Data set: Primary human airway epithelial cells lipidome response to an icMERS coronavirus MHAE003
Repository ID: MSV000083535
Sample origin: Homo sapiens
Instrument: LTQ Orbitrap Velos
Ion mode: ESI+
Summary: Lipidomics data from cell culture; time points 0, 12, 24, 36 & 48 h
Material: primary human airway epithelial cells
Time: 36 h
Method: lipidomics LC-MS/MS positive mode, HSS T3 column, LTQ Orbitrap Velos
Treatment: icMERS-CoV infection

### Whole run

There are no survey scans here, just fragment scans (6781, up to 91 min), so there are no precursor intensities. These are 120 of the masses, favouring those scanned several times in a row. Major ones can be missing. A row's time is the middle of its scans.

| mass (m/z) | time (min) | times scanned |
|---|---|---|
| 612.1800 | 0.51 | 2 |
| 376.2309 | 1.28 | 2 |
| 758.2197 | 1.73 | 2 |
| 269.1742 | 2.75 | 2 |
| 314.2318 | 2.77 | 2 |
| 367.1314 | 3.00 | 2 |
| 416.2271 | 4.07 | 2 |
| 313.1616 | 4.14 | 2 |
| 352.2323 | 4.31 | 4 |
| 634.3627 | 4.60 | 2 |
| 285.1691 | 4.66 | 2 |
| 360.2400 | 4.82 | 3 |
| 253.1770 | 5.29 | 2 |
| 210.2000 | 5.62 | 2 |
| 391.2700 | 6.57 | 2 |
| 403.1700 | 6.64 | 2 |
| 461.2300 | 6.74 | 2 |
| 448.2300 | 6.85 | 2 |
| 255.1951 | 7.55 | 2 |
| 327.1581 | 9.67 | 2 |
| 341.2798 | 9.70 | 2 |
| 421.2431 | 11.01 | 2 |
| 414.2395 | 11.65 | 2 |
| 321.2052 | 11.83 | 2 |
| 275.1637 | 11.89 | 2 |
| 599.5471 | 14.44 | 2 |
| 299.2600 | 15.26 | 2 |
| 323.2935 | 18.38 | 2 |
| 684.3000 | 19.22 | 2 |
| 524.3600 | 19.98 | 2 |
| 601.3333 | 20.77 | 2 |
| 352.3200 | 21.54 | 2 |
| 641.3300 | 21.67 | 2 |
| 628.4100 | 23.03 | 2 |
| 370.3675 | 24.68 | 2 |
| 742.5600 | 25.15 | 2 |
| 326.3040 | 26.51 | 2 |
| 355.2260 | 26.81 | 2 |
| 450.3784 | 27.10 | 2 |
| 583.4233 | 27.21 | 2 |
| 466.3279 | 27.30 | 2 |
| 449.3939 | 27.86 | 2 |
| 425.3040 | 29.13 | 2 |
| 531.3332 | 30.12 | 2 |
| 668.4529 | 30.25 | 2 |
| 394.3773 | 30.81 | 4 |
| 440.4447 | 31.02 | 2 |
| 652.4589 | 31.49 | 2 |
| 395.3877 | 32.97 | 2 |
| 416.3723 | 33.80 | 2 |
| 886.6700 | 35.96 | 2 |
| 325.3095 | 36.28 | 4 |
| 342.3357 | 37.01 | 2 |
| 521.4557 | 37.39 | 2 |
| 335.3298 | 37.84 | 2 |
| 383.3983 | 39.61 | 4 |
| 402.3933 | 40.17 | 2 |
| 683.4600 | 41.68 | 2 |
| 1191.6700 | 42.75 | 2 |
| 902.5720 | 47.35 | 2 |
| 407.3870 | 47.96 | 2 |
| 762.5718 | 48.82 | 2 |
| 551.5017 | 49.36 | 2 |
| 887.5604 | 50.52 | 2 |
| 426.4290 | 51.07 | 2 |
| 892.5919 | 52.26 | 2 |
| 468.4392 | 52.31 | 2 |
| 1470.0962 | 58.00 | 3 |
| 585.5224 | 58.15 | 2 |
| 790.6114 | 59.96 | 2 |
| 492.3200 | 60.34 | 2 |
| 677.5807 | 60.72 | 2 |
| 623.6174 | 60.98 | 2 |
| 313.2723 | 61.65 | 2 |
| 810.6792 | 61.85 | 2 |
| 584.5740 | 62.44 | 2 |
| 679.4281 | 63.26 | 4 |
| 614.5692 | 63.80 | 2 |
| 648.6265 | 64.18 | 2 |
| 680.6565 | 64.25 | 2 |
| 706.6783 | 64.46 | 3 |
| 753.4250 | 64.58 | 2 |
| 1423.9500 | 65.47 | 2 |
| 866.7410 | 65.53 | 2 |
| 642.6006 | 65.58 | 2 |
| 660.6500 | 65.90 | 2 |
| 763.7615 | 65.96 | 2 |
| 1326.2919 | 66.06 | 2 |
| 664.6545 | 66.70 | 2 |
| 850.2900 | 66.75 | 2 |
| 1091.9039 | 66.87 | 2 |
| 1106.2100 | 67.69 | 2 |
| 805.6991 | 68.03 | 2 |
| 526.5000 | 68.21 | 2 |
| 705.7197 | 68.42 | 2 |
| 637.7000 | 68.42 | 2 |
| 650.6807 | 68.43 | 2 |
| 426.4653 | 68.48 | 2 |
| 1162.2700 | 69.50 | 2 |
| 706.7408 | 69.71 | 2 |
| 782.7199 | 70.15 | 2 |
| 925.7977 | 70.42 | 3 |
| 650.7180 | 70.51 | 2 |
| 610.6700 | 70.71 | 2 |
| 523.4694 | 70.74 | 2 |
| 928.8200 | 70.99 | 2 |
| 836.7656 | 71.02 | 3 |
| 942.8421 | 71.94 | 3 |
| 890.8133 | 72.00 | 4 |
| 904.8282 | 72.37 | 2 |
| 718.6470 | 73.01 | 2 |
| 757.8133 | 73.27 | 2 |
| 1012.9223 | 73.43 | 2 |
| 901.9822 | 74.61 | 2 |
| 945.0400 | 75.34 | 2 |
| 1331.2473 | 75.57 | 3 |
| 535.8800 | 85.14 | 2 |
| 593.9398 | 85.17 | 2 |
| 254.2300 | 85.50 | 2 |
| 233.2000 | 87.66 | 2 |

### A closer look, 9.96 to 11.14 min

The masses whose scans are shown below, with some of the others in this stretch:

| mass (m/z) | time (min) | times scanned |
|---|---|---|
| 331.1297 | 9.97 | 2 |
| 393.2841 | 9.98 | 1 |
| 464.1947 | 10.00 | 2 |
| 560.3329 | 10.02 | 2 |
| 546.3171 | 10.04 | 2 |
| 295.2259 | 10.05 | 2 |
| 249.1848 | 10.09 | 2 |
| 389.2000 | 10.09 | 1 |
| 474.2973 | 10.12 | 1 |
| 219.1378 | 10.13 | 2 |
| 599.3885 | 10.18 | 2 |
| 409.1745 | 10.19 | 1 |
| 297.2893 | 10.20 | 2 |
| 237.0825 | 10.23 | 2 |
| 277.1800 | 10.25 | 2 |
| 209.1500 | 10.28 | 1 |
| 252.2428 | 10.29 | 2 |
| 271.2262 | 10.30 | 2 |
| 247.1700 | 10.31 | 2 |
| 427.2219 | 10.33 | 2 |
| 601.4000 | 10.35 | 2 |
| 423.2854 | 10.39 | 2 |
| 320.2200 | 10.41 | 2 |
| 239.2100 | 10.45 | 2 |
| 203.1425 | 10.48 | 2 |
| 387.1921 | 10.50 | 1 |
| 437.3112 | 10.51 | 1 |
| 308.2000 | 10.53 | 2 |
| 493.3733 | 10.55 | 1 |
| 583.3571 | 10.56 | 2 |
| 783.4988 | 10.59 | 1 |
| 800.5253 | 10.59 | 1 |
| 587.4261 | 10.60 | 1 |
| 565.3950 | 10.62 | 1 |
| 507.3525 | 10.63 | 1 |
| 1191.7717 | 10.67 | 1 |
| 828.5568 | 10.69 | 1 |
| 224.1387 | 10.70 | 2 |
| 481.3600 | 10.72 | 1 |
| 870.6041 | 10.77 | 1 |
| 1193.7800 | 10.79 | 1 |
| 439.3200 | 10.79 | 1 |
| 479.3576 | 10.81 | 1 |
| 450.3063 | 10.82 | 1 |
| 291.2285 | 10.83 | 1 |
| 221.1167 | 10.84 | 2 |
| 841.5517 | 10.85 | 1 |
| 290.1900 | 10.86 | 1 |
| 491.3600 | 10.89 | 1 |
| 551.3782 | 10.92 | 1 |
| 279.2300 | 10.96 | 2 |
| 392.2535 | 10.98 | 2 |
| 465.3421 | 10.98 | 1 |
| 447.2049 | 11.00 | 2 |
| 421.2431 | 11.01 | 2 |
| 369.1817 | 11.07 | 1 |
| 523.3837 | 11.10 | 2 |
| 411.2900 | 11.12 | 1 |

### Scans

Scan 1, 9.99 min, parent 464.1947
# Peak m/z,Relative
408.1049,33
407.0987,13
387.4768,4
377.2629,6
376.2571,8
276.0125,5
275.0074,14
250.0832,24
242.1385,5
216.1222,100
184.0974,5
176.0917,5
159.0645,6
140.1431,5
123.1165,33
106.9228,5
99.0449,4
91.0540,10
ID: Small ions: 123.1165 C9H15+, 91.0540 C7H7+.

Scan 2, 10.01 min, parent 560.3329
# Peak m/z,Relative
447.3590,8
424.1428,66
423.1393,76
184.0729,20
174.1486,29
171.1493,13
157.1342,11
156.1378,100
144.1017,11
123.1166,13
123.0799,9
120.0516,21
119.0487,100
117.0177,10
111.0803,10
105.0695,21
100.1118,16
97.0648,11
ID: Small ions: 171.1493 C9H19N2O+, 157.1342 C8H17N2O+, 123.1166 C9H15+, 105.0695 C8H9+, 100.1118 C6H14N+.

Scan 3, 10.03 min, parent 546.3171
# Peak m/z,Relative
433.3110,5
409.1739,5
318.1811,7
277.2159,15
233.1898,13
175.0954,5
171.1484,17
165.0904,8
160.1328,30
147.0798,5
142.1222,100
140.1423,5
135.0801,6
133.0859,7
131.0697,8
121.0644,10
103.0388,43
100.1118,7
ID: Tentative formulas, best first: C27H49NO8P+, score 0.49. Small ions: 140.1423 C9H18N+, 103.0388 C4H7O3+, 100.1118 C6H14N+.

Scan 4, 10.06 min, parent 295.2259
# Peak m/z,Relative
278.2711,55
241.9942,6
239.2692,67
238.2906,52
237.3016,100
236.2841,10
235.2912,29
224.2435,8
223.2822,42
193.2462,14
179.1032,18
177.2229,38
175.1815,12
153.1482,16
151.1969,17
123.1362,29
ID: Ion formula C18H31O3+; adduct and structure open. A better scan would help confirm this. Some main peaks are unassigned, so the spectrum may be mixed.

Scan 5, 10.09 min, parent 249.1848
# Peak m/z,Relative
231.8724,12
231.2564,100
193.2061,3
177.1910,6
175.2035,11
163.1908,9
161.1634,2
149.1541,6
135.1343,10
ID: Ion formula C16H25O2+; adduct and structure open. A better scan would help confirm this. Some main peaks are unassigned, so the spectrum may be mixed.

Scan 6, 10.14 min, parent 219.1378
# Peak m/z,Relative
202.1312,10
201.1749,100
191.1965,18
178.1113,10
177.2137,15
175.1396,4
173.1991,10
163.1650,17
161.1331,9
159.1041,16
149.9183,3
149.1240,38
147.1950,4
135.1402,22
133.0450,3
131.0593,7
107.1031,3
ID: Ion formula C14H19O2+; adduct and structure open. A better scan would help confirm this. Some main peaks are unassigned, so the spectrum may be mixed.

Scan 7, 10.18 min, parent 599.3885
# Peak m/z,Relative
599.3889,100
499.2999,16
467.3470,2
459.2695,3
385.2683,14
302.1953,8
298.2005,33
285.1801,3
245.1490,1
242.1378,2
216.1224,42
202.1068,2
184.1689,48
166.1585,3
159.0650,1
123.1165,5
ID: Tentative formulas, best first: C31H55N2O9+, score 0.09. Small ions: 166.1585 C11H20N+, 123.1165 C9H15+.

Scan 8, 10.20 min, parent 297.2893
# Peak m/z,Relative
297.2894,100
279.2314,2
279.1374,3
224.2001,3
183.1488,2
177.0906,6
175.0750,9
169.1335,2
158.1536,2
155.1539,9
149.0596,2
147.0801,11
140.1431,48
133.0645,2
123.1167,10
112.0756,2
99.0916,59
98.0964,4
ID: Likely formula C18H36N2O ([M+H]+, ion C18H37N2O+).
Annotated peaks: m/z 98.0964 C6H12N+; m/z 99.0916 C5H11N2+; m/z 123.1167 C9H15+; m/z 140.1431 C9H18N+; m/z 155.1539 C9H19N2+; m/z 224.2001 C14H26NO+ (loss of C4H11N); m/z 297.2894 precursor
Ranked candidates for C18H36N2O [M+H]+: 0.16 N-(2,2,6,6-tetramethylpiperidin-4-yl)nonanamide, CCCCCCCCC(=O)NC1CC(C)(C)NC(C)(C)C1; 0.14 CC1(C)CC(OC2CC(C)(C)NC(C)(C)C2)CC(C)(C)N1; 0.10 CC1(C)CCCC(C)(C)N1N1C(C)(C)CC(O)CC1(C)C; 0.60 none of these

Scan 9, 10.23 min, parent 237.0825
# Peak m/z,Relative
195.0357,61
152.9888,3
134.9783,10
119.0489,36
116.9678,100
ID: Reads as inorganic or metal-containing ion.

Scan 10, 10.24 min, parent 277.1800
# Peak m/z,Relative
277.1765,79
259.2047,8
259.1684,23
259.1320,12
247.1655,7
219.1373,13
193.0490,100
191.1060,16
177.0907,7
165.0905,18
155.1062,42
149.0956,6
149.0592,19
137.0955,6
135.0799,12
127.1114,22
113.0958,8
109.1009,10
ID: Small ions: 109.1009 C8H13+.

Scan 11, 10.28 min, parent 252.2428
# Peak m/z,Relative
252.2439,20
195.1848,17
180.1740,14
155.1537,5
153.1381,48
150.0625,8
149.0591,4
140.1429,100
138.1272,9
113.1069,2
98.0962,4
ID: Likely formula C15H29N3 ([M+H]+, ion C15H30N3+).
Annotated peaks: m/z 98.0962 C6H12N+; m/z 138.1272 C9H16N+; m/z 140.1429 C9H18N+; m/z 153.1381 C9H17N2+ (loss of C6H13N); m/z 155.1537 C9H19N2+ (loss of C6H11N); m/z 180.1740 C12H22N+ (loss of C3H8N2); m/z 195.1848 C12H23N2+ (loss of C3H7N); m/z 252.2439 precursor

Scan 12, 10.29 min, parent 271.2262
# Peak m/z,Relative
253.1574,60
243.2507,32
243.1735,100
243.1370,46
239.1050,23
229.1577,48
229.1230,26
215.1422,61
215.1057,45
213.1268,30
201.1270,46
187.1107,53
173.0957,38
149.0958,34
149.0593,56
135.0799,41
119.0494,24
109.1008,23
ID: Small ions: 109.1008 C8H13+.

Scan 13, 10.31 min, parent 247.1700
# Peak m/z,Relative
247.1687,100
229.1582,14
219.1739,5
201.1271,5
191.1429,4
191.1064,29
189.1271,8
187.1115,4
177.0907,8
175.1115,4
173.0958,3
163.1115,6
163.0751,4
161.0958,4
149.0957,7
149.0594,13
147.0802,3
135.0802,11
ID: Ion formula C16H23O2+; adduct and structure open.
Annotated peaks: m/z 135.0802 C9H11O+; m/z 147.0802 C10H11O+; m/z 149.0594 C9H9O2+ (loss of C7H14); m/z 149.0957 C10H13O+ (loss of C6H10O); m/z 161.0958 C11H13O+ (loss of C5H10O); m/z 163.0751 C10H11O2+ (loss of C6H12); m/z 163.1115 C11H15O+ (loss of C5H8O); m/z 173.0958 C12H13O+ (loss of C4H10O); m/z 175.1115 C12H15O+ (loss of C4H8O); m/z 177.0907 C11H13O2+ (loss of C5H10); m/z 187.1115 C13H15O+ (loss of C3H8O); m/z 189.1271 C13H17O+ (loss of C3H6O); m/z 191.1064 C12H15O2+ (loss of C4H8); m/z 191.1429 C13H19O+ (loss of C3H4O); m/z 201.1271 C14H17O+ (loss of C2H6O); m/z 219.1739 C15H23O+ (loss of CO); m/z 229.1582 C16H21O+ (loss of H2O); m/z 247.1687 precursor

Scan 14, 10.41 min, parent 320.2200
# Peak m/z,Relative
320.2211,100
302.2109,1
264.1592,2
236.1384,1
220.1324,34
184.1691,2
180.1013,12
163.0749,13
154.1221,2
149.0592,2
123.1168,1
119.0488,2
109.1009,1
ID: Likely formula C19H29NO3 ([M+H]+, ion C19H30NO3+). Class: Benzene and substituted derivatives.
Annotated peaks: m/z 119.0488 C8H7O+; m/z 149.0592 C9H9O2+; m/z 154.1221 C9H16NO+; m/z 163.0749 C10H11O2+; m/z 180.1013 C10H14NO2+; m/z 184.1691 C11H22NO+; m/z 220.1324 C13H18NO2+; m/z 264.1592 C15H22NO3+ (loss of C4H8); m/z 320.2211 precursor
Ranked candidates for C19H29NO3 [M+H]+: 0.15 Cc1ccc(C(=O)OCCN2C(C)(C)CC(O)CC2(C)C)cc1 (in silico); 0.85 none of these

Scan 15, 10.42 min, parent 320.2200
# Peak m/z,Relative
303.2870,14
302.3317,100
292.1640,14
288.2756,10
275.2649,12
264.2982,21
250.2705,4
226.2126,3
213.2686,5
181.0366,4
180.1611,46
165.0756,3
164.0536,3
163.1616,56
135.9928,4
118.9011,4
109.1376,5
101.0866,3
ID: Ion formula C19H30NO3+; adduct and structure open. A better scan would help confirm this.

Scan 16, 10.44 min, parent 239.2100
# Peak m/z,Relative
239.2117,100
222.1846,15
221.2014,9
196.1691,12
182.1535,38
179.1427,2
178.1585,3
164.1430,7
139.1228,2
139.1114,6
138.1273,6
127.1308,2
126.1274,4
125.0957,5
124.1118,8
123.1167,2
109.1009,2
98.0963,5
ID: Likely formula C14H26N2O ([M+H]+, ion C14H27N2O+).
Annotated peaks: m/z 98.0963 C6H12N+; m/z 109.1009 C8H13+; m/z 123.1167 C9H15+; m/z 124.1118 C8H14N+; m/z 125.0957 C8H13O+; m/z 126.1274 C8H16N+; m/z 138.1273 C9H16N+; m/z 139.1114 C9H15O+; m/z 139.1228 C8H15N2+; m/z 164.1430 C11H18N+ (loss of C3H9NO); m/z 178.1585 C12H20N+ (loss of C2H7NO); m/z 179.1427 C12H19O+ (loss of C2H8N2); m/z 182.1535 C11H20NO+ (loss of C3H7N); m/z 196.1691 C12H22NO+ (loss of C2H5N); m/z 221.2014 C14H25N2+ (loss of H2O); m/z 222.1846 C14H24NO+ (loss of NH3); m/z 239.2117 precursor

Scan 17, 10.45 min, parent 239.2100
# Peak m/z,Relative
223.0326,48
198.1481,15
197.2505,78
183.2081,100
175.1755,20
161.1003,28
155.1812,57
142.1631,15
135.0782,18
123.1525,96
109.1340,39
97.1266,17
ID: Ion formula C14H27N2O+; adduct and structure open. A better scan would help confirm this. Some main peaks are unassigned, so the spectrum may be mixed.

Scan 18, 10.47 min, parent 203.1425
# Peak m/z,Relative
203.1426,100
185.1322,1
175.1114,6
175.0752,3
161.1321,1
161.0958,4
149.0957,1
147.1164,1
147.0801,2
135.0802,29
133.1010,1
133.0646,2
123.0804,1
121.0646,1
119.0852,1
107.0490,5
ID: Ion formula C14H19O+; adduct and structure open.
Annotated peaks: m/z 107.0490 C7H7O+ (loss of C7H12); m/z 133.0646 C9H9O+ (loss of C5H10); m/z 135.0802 C9H11O+ (loss of C5H8); m/z 147.0801 C10H11O+ (loss of C4H8); m/z 147.1164 C11H15+ (loss of C3H4O); m/z 149.0957 C10H13O+ (loss of C4H6); m/z 161.0958 C11H13O+ (loss of C3H6); m/z 161.1321 C12H17+ (loss of C2H2O); m/z 175.1114 C12H15O+ (loss of C2H4); m/z 203.1426 precursor

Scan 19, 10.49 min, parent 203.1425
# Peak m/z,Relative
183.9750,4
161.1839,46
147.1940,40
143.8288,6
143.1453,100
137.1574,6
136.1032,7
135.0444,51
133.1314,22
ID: Ion formula C14H19O+; adduct and structure open. A better scan would help confirm this. Some main peaks are unassigned, so the spectrum may be mixed.

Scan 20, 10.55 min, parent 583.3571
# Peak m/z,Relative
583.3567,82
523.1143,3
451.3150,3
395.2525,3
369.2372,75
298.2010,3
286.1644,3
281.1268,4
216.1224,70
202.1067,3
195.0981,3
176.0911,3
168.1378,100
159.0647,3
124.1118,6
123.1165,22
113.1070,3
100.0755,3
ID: Tentative formulas, best first: C30H51N2O9+, score 0.13. Small ions: 124.1118 C8H14N+, 123.1165 C9H15+.

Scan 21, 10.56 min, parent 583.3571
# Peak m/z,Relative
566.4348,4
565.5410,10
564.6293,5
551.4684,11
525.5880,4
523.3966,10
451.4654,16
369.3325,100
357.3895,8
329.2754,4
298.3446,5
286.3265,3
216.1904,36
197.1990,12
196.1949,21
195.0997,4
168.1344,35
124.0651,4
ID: Ion formula probably C28H56O10P+. Some main peaks are unassigned, so the spectrum may be mixed.

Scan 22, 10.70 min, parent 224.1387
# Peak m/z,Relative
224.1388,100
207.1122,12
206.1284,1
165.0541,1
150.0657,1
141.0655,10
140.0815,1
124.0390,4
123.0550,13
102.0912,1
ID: Likely formula C11H17N3O2 ([M+H]+, ion C11H18N3O2+).
Annotated peaks: m/z 102.0912 C5H12NO+; m/z 123.0550 C6H7N2O+; m/z 124.0390 C6H6NO2+; m/z 140.0815 C6H10N3O+ (loss of C5H8O); m/z 141.0655 C6H9N2O2+ (loss of C5H9N); m/z 150.0657 C7H8N3O+ (loss of C4H10O); m/z 206.1284 C11H16N3O+ (loss of H2O); m/z 207.1122 C11H15N2O2+ (loss of NH3); m/z 224.1388 precursor

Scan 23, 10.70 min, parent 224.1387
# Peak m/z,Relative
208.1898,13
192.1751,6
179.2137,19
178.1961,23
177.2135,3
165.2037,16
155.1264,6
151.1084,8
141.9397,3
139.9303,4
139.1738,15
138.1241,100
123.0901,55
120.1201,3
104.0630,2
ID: Ion formula C11H18N3O2+; adduct and structure open. A better scan would help confirm this. Some main peaks are unassigned, so the spectrum may be mixed.

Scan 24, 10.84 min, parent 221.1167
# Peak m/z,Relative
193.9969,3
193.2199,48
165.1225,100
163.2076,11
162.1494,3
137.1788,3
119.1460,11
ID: Ion formula C13H17O3+; adduct and structure open. A better scan would help confirm this. Some main peaks are unassigned, so the spectrum may be mixed.

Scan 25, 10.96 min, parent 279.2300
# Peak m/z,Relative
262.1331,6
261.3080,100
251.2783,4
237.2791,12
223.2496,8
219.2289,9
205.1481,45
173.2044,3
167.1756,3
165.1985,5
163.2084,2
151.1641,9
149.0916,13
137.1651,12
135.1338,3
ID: Ion formula C18H31O2+; adduct and structure open. A better scan would help confirm this. Some main peaks are unassigned, so the spectrum may be mixed.

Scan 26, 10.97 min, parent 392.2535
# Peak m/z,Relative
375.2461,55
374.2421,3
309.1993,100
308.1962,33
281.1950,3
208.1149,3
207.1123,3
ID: Ion formula C21H34N3O4+; adduct and structure open. A better scan would help confirm this. Some main peaks are unassigned, so the spectrum may be mixed.

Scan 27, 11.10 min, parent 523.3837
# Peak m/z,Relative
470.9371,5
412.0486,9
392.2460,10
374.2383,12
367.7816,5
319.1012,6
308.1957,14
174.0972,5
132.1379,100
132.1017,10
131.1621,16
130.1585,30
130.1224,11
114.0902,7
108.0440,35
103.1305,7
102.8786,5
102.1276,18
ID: Small ions: 132.1379 C7H18NO+, 130.1585 C8H20N+, 102.1276 C6H16N+.

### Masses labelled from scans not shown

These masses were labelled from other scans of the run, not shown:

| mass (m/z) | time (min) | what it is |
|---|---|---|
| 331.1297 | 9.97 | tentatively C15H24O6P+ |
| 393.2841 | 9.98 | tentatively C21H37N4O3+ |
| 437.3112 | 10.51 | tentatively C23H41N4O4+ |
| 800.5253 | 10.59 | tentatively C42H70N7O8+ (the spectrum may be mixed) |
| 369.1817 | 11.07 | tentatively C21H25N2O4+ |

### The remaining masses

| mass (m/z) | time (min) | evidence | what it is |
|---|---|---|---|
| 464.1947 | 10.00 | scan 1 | unknown |
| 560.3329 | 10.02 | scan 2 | unknown |
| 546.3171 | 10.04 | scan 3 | unknown |
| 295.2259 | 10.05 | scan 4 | probably C18H31O3+ (the spectrum may be mixed) |
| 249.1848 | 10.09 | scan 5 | probably C16H25O2+ (the spectrum may be mixed) |
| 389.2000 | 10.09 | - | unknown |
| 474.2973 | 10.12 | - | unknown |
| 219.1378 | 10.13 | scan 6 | probably C14H19O2+ (the spectrum may be mixed) |
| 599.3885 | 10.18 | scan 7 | unknown |
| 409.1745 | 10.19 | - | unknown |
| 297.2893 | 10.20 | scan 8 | probably C18H36N2O [M+H]+ |
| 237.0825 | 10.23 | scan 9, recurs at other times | probably an inorganic or metal-containing ion (perhaps background, or a peak's tail) |
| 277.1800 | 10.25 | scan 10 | unknown |
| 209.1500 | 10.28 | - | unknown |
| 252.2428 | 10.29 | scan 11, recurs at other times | probably C15H29N3 [M+H]+ (perhaps background, or a peak's tail) |
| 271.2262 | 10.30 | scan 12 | unknown |
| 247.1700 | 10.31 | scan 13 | C16H23O2+ |
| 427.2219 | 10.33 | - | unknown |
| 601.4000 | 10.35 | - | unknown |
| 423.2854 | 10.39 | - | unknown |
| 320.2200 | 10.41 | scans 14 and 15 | probably C19H29NO3 [M+H]+ |
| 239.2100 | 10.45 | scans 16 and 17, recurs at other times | probably C14H26N2O [M+H]+ (perhaps background, or a peak's tail) |
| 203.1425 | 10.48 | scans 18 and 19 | C14H19O+ |
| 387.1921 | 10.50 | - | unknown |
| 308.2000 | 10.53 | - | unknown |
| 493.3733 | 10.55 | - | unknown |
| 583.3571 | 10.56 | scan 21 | tentatively C28H56O10P+ (the spectrum may be mixed) |
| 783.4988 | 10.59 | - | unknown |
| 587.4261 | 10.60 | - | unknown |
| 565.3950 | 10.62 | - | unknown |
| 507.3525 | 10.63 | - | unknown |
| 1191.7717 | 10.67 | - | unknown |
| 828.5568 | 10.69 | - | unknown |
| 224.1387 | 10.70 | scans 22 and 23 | probably C11H17N3O2 [M+H]+ |
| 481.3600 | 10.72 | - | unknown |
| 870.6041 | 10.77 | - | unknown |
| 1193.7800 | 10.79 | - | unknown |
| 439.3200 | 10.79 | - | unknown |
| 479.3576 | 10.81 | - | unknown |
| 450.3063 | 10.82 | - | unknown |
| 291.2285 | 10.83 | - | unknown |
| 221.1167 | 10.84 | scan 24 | probably C13H17O3+ (the spectrum may be mixed) |
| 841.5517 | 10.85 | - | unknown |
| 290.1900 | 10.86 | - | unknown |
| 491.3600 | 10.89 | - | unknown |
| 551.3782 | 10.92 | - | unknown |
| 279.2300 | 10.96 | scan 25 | probably C18H31O2+ (the spectrum may be mixed) |
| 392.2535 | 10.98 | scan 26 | probably C21H34N3O4+ (the spectrum may be mixed) |
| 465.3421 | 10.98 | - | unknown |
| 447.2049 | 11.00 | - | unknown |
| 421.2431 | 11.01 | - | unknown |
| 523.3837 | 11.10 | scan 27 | unknown |
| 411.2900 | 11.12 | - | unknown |